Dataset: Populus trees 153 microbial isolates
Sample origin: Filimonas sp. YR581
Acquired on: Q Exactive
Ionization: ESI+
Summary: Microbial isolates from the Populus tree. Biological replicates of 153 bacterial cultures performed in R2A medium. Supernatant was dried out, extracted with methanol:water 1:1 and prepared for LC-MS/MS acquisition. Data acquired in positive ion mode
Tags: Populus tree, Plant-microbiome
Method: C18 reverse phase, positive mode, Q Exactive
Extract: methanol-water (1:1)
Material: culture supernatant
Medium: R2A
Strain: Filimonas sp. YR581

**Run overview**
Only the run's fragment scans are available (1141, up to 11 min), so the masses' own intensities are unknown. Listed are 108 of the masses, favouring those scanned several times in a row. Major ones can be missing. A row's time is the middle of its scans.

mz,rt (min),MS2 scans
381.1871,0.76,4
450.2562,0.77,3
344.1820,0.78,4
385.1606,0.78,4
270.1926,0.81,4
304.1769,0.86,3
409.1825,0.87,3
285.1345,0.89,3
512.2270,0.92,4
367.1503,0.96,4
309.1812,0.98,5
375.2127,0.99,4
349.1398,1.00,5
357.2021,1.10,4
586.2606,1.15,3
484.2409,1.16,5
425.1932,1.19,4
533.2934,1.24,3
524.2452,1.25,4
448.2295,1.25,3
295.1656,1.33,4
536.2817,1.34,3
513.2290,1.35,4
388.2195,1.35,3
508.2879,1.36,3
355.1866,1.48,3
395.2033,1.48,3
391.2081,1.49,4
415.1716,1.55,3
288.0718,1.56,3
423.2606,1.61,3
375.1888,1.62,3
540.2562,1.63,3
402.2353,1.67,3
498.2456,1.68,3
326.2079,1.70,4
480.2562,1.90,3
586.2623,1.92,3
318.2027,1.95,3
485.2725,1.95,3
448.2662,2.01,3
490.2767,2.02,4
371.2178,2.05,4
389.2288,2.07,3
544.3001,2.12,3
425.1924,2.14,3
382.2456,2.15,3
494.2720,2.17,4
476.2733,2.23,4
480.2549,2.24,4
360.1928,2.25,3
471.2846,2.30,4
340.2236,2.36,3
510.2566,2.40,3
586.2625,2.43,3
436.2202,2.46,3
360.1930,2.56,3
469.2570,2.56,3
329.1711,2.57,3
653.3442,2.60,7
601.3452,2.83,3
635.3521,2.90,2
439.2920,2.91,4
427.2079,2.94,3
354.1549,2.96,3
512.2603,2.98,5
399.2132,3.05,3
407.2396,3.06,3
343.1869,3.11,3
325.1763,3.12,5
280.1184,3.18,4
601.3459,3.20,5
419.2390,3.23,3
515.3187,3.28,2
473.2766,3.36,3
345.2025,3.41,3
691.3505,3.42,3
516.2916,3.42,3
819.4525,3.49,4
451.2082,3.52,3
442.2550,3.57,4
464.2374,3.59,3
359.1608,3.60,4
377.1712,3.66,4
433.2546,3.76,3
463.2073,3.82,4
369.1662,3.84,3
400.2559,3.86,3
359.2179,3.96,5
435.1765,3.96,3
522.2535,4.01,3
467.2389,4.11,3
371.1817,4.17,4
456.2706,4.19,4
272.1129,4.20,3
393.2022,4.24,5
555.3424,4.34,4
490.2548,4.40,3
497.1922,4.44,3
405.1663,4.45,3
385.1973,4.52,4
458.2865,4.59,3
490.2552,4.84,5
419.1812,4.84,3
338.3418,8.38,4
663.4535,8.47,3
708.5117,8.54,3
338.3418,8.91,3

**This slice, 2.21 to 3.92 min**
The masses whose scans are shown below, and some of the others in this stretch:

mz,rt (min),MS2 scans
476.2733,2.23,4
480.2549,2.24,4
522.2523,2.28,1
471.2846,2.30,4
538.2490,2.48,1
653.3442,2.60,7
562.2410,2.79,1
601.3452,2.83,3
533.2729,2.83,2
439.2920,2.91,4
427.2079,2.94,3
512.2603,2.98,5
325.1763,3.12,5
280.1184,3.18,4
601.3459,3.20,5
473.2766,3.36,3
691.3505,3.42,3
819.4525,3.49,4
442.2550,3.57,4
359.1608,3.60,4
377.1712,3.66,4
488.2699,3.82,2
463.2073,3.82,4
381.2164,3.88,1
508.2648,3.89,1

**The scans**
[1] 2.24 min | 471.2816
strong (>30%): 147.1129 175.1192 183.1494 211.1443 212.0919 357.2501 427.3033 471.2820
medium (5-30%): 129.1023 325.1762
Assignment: Ion C22H39N4O7+, likely [M+H]+ of C22H38N4O7; structure open. Confidence 0.81.
Peak formulas, by exact mass: 147.1129: C6H15N2O2+ | 175.1192: C6H15N4O2+ | 183.1494: C10H19N2O+ | 211.1443: C11H19N2O2+ | 212.0919: C10H14NO4+ | 325.1762: C16H25N2O5+ | 357.2501: C17H33N4O4+ | 471.2820: C22H39N4O7+ precursor

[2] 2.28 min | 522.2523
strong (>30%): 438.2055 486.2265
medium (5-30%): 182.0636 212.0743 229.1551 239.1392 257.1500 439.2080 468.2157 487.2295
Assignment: Formula: undetermined. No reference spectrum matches.

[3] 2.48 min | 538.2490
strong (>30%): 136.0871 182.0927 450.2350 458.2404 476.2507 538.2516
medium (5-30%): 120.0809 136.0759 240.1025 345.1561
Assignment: Fragments with one fitting formula: 136.0871 C7H10N3+, 136.0759 C8H10NO+. Often a marker: 136.0759 (tyrosine immonium); isomers are possible. Formula: undetermined. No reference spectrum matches.

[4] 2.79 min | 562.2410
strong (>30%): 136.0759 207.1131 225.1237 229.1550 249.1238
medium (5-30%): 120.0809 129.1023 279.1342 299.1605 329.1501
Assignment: Fragments with one fitting formula: 136.0759 C8H10NO+. Often a marker: 136.0759 (tyrosine immonium); isomers are possible. Formula: undetermined. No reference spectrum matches.

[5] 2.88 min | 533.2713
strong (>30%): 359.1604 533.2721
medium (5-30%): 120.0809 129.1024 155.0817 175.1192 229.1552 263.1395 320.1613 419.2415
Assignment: Ion C25H37N6O7+, likely [M+H]+ of C25H36N6O7; structure open. Confidence 0.89.
Peak formulas, by exact mass: 155.0817: C7H11N2O2+ | 175.1192: C6H15N4O2+ | 229.1552: C11H21N2O3+ | 263.1395: C14H19N2O3+ | 320.1613: C16H22N3O4+ | 359.1604: C19H23N2O5+ | 419.2415: C20H31N6O4+ | 533.2721: C25H37N6O7+ precursor

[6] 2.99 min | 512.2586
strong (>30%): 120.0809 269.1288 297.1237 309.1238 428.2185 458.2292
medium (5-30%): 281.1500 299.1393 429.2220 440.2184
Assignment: Ion C24H38N3O9+, likely [M+H]+ of C24H37N3O9; structure open. A better scan would help confirm this. Confidence 0.81.
Peak formulas, by exact mass: 269.1288: C16H17N2O2+ | 281.1500: C14H21N2O4+ | 428.2185: C23H30N3O5+ | 440.2184: C24H30N3O5+ | 458.2292: C24H32N3O6+ (3 H2O lost)

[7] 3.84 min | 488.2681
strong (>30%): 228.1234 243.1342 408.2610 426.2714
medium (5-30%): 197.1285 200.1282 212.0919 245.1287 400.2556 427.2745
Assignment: Formula: undetermined. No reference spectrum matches.

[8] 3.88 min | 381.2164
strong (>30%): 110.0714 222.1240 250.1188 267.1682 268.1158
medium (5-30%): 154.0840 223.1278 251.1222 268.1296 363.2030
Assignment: Fragments with one fitting formula: 110.0714 C5H8N3+. Often a marker: 110.0714 (histidine immonium); isomers are possible. Formula: undetermined. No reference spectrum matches.

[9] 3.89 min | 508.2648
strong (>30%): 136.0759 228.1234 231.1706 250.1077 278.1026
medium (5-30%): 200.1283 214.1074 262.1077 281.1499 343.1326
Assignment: Ion C25H38N3O8+, likely [M+H]+ of C25H37N3O8; structure open. Confidence 0.87.
Peak formulas, by exact mass: 136.0759: C8H10NO+ | 200.1283: C10H18NO3+ | 214.1074: C10H16NO4+ | 228.1234: C11H18NO4+ | 231.1706: C11H23N2O3+ | 250.1077: C13H16NO4+ | 262.1077: C14H16NO4+ | 278.1026: C14H16NO5+ | 281.1499: C14H21N2O4+

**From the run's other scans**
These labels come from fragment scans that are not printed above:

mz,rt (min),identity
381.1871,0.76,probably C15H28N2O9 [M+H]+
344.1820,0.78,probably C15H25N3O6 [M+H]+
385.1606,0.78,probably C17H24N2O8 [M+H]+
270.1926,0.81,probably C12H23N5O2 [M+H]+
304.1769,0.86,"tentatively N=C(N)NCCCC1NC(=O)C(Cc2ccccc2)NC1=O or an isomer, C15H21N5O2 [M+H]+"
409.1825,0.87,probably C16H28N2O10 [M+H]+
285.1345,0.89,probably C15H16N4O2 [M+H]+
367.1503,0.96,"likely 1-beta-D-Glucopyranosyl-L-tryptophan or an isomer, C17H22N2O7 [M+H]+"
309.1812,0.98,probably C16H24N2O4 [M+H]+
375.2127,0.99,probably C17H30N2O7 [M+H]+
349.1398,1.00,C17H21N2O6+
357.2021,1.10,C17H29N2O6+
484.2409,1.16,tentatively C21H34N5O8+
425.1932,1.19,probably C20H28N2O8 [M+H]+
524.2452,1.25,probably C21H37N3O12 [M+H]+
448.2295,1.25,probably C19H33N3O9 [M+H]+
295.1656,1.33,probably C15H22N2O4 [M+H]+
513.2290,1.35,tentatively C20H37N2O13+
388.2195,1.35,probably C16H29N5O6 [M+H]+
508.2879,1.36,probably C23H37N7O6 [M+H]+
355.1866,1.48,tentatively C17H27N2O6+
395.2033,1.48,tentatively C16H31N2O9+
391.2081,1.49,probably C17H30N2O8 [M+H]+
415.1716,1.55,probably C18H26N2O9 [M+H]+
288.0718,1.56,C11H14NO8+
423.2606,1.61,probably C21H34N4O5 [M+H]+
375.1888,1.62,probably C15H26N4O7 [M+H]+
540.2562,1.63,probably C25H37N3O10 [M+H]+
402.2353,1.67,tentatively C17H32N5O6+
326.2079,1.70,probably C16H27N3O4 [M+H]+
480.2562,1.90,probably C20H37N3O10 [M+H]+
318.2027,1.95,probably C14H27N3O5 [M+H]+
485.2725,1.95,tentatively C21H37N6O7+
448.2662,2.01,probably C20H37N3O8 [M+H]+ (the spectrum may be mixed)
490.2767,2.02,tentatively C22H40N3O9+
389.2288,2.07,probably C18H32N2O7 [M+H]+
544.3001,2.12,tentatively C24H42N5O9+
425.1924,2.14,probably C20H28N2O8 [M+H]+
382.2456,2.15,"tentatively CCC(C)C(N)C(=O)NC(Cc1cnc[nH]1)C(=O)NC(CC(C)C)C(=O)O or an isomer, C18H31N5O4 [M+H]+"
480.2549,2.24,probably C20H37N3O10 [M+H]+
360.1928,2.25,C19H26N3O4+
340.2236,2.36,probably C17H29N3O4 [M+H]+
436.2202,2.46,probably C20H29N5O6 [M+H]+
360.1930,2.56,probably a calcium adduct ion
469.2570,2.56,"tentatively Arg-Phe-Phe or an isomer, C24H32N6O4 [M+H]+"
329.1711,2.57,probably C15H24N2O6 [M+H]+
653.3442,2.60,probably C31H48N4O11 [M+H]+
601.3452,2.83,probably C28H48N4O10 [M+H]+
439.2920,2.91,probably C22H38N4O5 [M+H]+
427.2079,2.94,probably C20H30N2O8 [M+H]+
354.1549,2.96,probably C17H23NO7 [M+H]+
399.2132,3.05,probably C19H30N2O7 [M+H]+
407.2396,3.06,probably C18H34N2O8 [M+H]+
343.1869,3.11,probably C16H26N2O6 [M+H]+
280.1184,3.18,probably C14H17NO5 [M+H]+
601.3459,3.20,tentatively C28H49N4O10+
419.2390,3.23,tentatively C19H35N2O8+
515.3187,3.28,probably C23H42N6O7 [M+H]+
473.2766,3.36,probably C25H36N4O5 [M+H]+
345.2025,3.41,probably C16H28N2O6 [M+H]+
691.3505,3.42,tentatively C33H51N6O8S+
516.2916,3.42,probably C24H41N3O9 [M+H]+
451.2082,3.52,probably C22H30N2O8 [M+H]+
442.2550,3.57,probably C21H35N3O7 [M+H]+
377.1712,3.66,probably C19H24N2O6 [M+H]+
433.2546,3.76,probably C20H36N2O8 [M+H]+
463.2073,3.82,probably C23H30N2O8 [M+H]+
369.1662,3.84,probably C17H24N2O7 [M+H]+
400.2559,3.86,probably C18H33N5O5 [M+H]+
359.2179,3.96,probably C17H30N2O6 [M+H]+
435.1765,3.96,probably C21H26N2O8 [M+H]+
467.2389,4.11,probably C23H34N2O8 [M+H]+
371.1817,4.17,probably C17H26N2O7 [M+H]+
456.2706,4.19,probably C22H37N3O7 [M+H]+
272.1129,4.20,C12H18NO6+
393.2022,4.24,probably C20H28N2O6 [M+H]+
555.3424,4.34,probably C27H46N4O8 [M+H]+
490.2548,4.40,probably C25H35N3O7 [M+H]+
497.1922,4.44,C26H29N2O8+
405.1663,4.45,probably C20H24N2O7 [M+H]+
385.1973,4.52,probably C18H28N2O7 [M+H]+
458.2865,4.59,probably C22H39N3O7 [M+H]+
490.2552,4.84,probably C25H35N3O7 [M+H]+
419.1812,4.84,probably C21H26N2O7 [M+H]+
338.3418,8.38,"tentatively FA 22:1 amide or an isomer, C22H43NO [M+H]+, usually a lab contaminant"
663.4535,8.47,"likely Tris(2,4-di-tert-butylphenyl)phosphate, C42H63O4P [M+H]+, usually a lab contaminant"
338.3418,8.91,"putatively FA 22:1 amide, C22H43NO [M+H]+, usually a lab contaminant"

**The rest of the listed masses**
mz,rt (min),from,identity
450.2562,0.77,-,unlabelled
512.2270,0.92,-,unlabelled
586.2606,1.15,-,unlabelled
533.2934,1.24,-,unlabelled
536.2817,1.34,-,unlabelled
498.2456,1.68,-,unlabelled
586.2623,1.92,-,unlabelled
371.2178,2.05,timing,probably [M+H-H2O]+ of the molecule that gives 389.2288 (C18H32N2O7)
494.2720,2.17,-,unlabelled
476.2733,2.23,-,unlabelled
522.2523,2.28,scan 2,unlabelled
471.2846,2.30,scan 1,probably C22H38N4O7 [M+H]+
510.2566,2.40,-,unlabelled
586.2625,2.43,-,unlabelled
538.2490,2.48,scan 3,unlabelled
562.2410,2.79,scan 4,unlabelled
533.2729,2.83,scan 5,probably C25H36N6O7 [M+H]+
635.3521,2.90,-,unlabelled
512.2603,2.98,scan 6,probably C24H37N3O9 [M+H]+
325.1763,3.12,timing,probably [M+H-H2O]+ of the molecule that gives 343.1869 (C16H26N2O6)
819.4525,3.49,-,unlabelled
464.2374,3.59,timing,probably [M+Na]+ of the molecule that gives 442.2550 (C21H35N3O7)
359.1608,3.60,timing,probably [M+H-H2O]+ of the molecule that gives 377.1712 (C19H24N2O6)
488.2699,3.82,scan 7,unlabelled
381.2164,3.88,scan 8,unlabelled
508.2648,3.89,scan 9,probably C25H37N3O8 [M+H]+
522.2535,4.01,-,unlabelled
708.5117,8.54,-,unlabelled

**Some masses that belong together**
- At 2.07 min, 2 masses probably come from one molecule, C18H32N2O7: 389.2288 [M+H]+ and 371.2178 [M+H-H2O]+.
- At 3.11 min, 2 masses probably come from one molecule, C16H26N2O6: 343.1869 [M+H]+ and 325.1763 [M+H-H2O]+.
- At 3.57 min, 2 masses probably come from one molecule, C21H35N3O7: 442.2550 [M+H]+ and 464.2374 [M+Na]+.
- At 3.66 min, 2 masses probably come from one molecule, C19H24N2O6: 377.1712 [M+H]+ and 359.1608 [M+H-H2O]+.